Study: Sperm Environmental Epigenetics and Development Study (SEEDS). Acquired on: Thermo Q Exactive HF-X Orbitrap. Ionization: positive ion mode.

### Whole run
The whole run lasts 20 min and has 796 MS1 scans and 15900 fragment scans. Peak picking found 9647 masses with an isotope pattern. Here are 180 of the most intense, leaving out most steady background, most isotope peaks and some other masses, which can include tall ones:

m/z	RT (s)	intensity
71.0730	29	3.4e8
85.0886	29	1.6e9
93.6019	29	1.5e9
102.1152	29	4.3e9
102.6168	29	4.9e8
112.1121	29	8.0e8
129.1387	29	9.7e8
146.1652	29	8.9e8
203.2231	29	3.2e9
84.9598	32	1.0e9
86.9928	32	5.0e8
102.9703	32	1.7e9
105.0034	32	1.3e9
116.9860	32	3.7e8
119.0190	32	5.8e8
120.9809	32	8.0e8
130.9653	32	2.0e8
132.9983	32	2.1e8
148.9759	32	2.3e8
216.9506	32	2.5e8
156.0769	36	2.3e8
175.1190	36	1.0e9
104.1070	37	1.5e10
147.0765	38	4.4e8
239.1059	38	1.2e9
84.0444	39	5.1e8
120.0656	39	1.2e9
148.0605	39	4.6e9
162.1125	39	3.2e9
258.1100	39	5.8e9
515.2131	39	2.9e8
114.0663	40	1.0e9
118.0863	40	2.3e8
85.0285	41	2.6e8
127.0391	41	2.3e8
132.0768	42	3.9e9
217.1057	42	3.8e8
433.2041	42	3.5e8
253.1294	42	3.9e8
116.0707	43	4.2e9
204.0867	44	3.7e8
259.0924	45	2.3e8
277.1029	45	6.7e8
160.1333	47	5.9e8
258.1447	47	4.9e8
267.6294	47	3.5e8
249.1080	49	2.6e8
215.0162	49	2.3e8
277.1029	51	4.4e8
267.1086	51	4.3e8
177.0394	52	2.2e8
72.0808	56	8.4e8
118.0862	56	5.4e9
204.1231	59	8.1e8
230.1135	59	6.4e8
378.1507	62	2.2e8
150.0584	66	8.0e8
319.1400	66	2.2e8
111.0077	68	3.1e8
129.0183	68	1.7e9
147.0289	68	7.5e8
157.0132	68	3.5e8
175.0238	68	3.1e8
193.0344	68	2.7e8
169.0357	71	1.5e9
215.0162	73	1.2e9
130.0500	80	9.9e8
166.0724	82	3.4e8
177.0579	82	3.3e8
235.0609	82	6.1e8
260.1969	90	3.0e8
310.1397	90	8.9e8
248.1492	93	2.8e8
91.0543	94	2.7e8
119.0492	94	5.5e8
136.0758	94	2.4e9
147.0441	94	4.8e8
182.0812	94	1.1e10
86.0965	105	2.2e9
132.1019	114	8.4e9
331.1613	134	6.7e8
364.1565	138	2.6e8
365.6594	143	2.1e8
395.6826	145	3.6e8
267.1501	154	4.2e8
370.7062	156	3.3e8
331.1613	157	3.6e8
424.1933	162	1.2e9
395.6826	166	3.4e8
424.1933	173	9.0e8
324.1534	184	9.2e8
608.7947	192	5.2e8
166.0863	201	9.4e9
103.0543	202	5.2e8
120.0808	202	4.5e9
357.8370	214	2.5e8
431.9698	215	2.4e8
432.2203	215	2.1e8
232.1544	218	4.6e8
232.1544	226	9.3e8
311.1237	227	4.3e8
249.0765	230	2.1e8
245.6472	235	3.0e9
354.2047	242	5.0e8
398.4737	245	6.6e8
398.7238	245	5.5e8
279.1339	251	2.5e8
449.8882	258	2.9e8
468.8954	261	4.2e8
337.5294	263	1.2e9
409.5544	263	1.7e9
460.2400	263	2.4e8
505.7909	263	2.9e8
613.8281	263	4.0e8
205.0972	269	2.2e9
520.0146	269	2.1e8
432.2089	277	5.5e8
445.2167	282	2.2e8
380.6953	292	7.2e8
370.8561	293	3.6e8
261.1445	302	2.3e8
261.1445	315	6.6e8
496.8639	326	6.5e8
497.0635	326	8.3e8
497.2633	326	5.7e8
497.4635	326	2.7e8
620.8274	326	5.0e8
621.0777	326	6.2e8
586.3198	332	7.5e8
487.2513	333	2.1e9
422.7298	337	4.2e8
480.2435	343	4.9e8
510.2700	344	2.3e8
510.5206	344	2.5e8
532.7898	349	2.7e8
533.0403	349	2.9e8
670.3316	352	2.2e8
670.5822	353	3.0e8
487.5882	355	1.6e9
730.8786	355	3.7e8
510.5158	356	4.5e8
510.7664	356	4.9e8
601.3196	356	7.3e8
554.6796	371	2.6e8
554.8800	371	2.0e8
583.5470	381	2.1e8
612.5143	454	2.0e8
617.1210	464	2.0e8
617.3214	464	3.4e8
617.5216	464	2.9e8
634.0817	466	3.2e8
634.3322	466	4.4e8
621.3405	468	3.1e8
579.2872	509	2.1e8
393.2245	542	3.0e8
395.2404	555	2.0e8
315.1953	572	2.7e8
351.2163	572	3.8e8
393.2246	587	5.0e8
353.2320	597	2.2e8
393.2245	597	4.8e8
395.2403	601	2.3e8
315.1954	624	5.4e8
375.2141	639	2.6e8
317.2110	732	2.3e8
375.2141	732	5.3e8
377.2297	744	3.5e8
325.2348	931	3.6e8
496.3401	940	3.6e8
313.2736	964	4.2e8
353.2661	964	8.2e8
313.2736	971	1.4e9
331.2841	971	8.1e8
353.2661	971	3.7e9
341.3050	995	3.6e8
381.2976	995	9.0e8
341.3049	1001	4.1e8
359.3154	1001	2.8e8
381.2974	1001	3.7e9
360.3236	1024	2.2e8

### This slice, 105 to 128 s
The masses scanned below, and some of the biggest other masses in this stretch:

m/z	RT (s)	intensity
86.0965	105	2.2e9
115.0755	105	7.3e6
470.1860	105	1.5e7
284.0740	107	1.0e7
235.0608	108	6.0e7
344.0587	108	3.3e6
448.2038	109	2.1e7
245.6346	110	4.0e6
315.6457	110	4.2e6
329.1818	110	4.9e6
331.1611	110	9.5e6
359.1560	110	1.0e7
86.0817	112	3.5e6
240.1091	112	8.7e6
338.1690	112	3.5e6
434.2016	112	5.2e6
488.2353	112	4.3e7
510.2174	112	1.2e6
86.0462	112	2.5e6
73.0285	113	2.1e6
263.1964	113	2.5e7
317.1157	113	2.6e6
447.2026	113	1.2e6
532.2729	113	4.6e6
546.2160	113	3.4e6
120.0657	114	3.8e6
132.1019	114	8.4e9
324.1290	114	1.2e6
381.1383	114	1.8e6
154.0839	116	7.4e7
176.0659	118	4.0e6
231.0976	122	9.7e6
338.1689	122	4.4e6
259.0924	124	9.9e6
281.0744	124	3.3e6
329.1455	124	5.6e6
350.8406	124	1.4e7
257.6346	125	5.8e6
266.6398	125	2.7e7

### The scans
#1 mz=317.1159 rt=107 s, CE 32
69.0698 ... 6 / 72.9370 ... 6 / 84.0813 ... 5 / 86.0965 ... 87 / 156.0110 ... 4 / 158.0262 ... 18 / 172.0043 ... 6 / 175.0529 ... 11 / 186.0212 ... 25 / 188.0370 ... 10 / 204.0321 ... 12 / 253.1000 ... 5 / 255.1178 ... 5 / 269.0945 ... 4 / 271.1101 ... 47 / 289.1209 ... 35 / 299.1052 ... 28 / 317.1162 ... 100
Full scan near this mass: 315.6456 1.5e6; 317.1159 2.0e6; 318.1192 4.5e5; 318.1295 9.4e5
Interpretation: Probably not a sample metabolite as such: iron adduct ion, FeC12H25N2O4+. Confidence 0.84.

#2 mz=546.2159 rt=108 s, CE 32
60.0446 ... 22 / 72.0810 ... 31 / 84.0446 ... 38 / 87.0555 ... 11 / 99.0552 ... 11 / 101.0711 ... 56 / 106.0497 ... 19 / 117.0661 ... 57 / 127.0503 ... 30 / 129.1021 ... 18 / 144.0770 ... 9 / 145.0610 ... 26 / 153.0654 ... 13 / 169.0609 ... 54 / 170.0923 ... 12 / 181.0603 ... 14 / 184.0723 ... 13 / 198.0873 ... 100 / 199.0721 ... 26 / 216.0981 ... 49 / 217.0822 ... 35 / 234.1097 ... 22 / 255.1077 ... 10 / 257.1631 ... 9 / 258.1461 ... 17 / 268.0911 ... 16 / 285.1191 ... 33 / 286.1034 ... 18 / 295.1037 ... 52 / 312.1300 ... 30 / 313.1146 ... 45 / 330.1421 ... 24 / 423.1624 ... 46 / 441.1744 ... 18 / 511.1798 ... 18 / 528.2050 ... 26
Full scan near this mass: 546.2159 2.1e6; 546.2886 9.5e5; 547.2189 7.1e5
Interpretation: Precursor loses H2O to 528.2050, H2O + NH3 to 511.1798. Fragments with one fitting formula: 170.0923 C7H12N3O2+, 169.0609 C7H9N2O3+, 145.0610 C5H9N2O3+, 144.0770 C5H10N3O2+, 129.1021 C6H13N2O+, 127.0503 C5H7N2O2+, 117.0661 C4H9N2O2+, 106.0497 C3H8NO3+, 101.0711 C4H9N2O+, 99.0552 C4H7N2O+, 87.0555 C3H7N2O+, 84.0446 C4H6NO+, 72.0810 C4H10N+, 60.0446 C2H6NO+.

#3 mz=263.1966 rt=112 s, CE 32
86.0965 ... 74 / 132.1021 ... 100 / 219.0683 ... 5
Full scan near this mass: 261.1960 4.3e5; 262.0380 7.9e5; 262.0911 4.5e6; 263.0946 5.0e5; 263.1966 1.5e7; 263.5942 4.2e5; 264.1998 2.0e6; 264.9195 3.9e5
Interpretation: Ion formula C12H27N2O4+; adduct and structure open. Confidence 1.00. Class: Carboxylic acids and derivatives.
Peak assignments: 86.0965 C5H12N+; 132.1021 C6H14NO2+

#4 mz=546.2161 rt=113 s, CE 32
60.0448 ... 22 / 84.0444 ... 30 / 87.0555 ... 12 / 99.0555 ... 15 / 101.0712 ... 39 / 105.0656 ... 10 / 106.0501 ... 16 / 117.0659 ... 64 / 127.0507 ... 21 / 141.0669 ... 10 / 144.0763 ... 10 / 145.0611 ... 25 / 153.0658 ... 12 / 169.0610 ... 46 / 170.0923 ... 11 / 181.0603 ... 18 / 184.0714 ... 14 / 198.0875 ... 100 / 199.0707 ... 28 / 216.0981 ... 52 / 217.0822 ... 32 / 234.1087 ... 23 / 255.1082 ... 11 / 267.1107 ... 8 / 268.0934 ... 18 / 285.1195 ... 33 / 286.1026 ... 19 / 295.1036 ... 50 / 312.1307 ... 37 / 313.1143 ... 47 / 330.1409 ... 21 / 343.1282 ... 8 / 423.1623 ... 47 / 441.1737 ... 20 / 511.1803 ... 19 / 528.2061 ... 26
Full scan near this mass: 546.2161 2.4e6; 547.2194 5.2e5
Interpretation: Precursor loses H2O to 528.2061, H2O + NH3 to 511.1803. Fragments with one fitting formula: 170.0923 C7H12N3O2+, 169.0610 C7H9N2O3+, 153.0658 C7H9N2O2+, 145.0611 C5H9N2O3+, 144.0763 C5H10N3O2+, 127.0507 C5H7N2O2+, 117.0659 C4H9N2O2+, 106.0501 C3H8NO3+, 105.0656 C3H9N2O2+, 101.0712 C4H9N2O+, 99.0555 C4H7N2O+, 87.0555 C3H7N2O+, 84.0444 C4H6NO+, 60.0448 C2H6NO+.

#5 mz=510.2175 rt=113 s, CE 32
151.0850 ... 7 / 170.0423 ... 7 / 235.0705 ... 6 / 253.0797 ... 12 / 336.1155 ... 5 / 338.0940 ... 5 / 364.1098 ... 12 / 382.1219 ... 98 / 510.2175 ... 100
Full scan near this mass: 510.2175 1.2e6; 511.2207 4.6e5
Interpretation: C20H33N5NaO9+; most likely C20H33N5O9 as [M+Na]+. No structure assigned. Confidence 0.96.
Peak assignments: 151.0850 C6H12N2NaO+; 170.0423 C5H9NNaO4+; 253.0797 C9H14N2NaO5+; 336.1155 C10H18N5O8+; 338.0940 C9H16N5O9+; 364.1098 C11H18N5O9+; 382.1219 C14H21N3NaO8+; 510.2175 C20H33N5NaO9+ precursor
Chance of each structure for C20H33N5O9 [M+Na]+: 0.17 CC(O)C(NC(=O)C1CCC(=O)N1)C(=O)NC(CCC(=O)O)C(=O)NC(CCCCN)C(=O)O (in silico); 0.83 something else

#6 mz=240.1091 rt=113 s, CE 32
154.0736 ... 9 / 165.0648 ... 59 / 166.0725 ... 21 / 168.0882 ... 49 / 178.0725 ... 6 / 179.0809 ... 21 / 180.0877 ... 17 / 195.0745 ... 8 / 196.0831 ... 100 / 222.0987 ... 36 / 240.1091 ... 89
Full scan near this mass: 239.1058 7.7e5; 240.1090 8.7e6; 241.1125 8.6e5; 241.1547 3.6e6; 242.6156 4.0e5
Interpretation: Dihydrobiopterin, C9H13N5O3, [M+H]+, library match (level 2). SMILES CC(O)C(O)C1=Nc2c([nH]c(N)nc2=O)NC1 Isomers are not excluded. Compound class: Pteridines and derivatives.
Peak assignments: 165.0648 C6H7N5O+•; 166.0725 C6H8N5O+ from *C1=Nc2c([nH]c(N)nc2=O)NC1; 168.0882 C6H10N5O+; 178.0725 C7H8N5O+; 180.0877 C7H10N5O+; 196.0831 C7H10N5O2+; 222.0987 C9H12N5O2+; 240.1091 C9H14N5O3+ precursor

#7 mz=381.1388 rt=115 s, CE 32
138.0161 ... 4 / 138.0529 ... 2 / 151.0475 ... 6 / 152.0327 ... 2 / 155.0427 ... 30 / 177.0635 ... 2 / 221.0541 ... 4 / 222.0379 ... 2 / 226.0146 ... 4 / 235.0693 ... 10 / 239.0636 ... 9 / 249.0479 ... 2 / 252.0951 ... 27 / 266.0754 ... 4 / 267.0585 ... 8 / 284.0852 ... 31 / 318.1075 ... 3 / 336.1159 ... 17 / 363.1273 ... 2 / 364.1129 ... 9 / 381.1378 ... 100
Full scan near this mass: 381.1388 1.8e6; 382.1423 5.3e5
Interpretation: Ion formula probably C14H22N4NaO7+. Confidence 0.71.
Peak assignments: 138.0161 C4H5NNaO3+; 138.0529 C5H9NNaO2+; 151.0475 C5H8N2NaO2+; 152.0327 C5H7NNaO3+; 155.0427 C4H8N2NaO3+; 177.0635 C7H10N2NaO2+; 221.0541 C8H10N2NaO4+; 222.0379 C8H9NNaO5+; 235.0693 C9H12N2NaO4+; 239.0636 C8H12N2NaO5+; 249.0479 C9H10N2NaO5+; 252.0951 C9H15N3NaO4+; 266.0754 C9H13N3NaO5+; 267.0585 C9H12N2NaO6+; 284.0852 C9H15N3NaO6+; 318.1075 C13H17N3NaO5+; 336.1159 C13H19N3NaO6+; 363.1273 C14H20N4NaO6+; 364.1129 C14H19N3NaO7+; 381.1378 C14H22N4NaO7+ precursor
Chance of each structure for C14H22N4O7 [M+Na]+: 0.08 Glu-Asn-Pro, NC(=O)CC(NC(=O)C(N)CCC(=O)O)C(=O)N1CCCC1C(=O)O; 0.04 Asn-Glu-Pro, NC(=O)CC(N)C(=O)NC(CCC(=O)O)C(=O)N1CCCC1C(=O)O; 0.88 something else

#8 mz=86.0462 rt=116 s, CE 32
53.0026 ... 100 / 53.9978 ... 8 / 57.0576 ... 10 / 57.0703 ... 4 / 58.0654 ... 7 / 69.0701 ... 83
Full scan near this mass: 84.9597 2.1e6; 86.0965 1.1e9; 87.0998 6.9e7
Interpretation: No confident match or formula. The spectrum may be mixed.

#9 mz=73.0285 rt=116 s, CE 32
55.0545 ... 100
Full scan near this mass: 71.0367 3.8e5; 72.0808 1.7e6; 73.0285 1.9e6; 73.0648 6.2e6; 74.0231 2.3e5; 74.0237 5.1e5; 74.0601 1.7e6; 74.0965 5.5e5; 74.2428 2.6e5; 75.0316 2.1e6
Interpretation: C3H5O2+; most likely C3H4O2 as [M+H]+. No structure assigned. Some main peaks are unassigned, so the spectrum may be mixed. The spectrum may be mixed.

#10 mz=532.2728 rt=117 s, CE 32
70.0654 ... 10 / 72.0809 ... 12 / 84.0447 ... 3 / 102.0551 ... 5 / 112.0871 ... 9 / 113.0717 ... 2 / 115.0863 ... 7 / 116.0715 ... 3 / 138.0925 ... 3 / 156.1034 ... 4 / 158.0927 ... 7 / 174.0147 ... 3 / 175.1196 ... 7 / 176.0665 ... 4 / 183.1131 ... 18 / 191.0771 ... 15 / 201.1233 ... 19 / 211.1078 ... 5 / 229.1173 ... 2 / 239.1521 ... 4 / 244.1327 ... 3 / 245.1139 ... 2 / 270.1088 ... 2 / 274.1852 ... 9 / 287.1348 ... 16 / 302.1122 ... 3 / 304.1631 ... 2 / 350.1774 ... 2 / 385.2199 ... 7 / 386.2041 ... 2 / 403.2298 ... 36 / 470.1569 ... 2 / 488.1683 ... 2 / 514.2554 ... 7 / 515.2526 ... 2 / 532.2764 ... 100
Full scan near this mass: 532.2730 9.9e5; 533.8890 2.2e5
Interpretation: Precursor loses C5H7NO3 to 403.2298. Fragments with one fitting formula: 158.0927 C6H12N3O2+, 115.0863 C5H11N2O+, 112.0871 C5H10N3+, 102.0551 C4H8NO2+, 84.0447 C4H6NO+, 72.0809 C4H10N+, 70.0654 C4H8N+.

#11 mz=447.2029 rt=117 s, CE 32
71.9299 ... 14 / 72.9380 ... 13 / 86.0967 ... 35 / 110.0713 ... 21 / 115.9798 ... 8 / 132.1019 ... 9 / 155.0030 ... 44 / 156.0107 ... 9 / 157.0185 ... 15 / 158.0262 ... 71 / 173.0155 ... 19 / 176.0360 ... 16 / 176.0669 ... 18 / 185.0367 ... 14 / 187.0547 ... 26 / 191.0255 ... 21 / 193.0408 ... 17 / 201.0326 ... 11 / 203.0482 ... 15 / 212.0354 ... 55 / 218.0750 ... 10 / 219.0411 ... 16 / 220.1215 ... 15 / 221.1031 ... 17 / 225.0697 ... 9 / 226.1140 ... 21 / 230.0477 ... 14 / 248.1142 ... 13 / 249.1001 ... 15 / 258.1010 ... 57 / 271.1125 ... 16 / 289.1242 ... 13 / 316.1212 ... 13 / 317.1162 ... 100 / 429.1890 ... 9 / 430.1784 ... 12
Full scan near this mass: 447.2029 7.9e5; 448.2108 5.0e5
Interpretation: Probably not a sample metabolite as such: iron adduct ion, FeC18H37N3O6+. Confidence 0.61.

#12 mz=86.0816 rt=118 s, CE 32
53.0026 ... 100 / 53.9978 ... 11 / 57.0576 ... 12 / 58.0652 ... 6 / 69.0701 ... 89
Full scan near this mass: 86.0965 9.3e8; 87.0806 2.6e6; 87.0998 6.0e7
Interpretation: Unassigned. The spectrum may be mixed.

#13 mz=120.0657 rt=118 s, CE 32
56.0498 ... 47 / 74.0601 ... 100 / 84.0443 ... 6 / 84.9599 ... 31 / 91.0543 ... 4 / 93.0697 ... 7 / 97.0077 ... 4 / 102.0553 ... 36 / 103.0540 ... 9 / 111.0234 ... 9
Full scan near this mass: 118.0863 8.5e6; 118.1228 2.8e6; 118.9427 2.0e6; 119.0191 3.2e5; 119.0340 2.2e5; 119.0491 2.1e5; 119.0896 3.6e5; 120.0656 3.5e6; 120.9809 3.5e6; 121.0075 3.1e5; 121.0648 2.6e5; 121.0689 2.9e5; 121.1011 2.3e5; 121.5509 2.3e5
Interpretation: C4H9NO3, seen as [M+H]+. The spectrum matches threonine, CC(O)C(N)C(=O)O (MSI level 2). Ambiguous: N-Methylserine (CNC(CO)C(=O)O) fits too. Compound class: Organic acids and derivatives / Carboxylic acids and derivatives.
Peak assignments: 56.0498 C3H6N+; 74.0601 C3H8NO+; 84.0443 C4H6NO+; 102.0553 C4H8NO2+

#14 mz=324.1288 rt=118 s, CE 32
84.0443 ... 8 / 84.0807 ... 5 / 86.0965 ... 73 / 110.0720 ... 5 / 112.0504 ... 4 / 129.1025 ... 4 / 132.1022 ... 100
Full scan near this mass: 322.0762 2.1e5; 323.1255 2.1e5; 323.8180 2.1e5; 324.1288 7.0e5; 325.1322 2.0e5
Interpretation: Fragments with one fitting formula: 132.1022 C6H14NO2+, 86.0965 C5H12N+, 84.0807 C5H10N+, 84.0443 C4H6NO+.

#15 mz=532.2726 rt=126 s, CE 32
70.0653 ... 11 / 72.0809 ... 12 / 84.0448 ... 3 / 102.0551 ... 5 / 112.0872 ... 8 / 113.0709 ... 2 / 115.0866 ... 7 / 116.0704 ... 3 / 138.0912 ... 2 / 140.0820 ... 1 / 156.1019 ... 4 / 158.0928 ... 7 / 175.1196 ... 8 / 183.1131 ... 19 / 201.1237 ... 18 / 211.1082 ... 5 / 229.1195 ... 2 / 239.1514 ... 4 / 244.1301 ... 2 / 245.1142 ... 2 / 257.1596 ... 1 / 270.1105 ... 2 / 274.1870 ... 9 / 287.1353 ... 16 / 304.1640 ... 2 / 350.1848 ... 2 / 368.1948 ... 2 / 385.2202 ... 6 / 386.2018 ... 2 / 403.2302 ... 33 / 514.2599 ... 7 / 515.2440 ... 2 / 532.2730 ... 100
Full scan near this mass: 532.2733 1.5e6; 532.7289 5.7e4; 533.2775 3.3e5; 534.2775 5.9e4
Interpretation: C21H38N7O9+; most likely C21H37N7O9 as [M+H]+. No structure assigned. Confidence 1.00. Class: Polypeptides.
Peak assignments: 70.0653 C4H8N+; 72.0809 C4H10N+; 84.0448 C4H6NO+; 102.0551 C4H8NO2+; 112.0872 C5H10N3+; 113.0709 C5H9N2O+; 115.0866 C5H11N2O+; 116.0704 C5H10NO2+; 138.0912 C8H12NO+; 140.0820 C6H10N3O+; 156.1019 C8H14NO2+; 158.0928 C6H12N3O2+; 175.1196 C6H15N4O2+; 183.1131 C9H15N2O2+; 201.1237 C9H17N2O3+; 211.1082 C10H15N2O3+; 229.1195 C11H13N6+; 270.1105 C12H12N7O+; 274.1870 C11H24N5O3+; 287.1353 C11H19N4O5+; 385.2202 C16H29N6O5+; 403.2302 C16H31N6O6+; 532.2730 C21H38N7O9+ precursor
Chance of each structure for C21H37N7O9 [M+H]+: 0.11 CC(C)C(NC(=O)C(N)CCC(=O)O)C(=O)NC(CCCNC(=N)N)C(=O)NC(CCC(=O)O)C(=O)O (in silico); 0.89 something else

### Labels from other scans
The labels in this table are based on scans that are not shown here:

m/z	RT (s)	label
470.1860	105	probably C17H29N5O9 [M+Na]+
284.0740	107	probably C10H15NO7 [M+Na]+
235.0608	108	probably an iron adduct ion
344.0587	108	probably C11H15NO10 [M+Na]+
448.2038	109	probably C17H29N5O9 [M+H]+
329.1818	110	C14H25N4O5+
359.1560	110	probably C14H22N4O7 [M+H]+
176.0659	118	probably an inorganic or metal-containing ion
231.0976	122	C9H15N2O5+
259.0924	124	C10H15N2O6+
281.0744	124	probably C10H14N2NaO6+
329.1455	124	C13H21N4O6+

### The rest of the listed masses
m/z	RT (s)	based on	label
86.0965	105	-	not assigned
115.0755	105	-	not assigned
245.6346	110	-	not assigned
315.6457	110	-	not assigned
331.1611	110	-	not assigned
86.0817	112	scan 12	not assigned
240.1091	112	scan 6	putatively Dihydrobiopterin, C9H13N5O3 [M+H]+
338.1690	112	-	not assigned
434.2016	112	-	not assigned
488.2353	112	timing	probably [M+H]+ of the molecule that gives 510.2174 (C20H33N5O9)
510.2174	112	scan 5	probably C20H33N5O9 [M+Na]+
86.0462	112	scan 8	not assigned
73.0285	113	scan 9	probably C3H4O2 [M+H]+ (the spectrum may be mixed)
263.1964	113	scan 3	C12H27N2O4+
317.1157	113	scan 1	probably an iron adduct ion
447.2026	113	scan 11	probably an iron adduct ion
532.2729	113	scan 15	probably C21H37N7O9 [M+H]+
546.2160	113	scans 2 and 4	not assigned
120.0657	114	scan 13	putatively threonine or an isomer, C4H9NO3 [M+H]+
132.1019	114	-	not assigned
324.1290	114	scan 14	not assigned
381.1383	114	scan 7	tentatively C14H22N4NaO7+
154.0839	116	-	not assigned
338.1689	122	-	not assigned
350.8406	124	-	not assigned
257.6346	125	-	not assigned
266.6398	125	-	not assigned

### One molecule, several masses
- At 112 s, 2 masses probably come from one molecule, C20H33N5O9: 510.2174 [M+Na]+ and 488.2353 [M+H]+.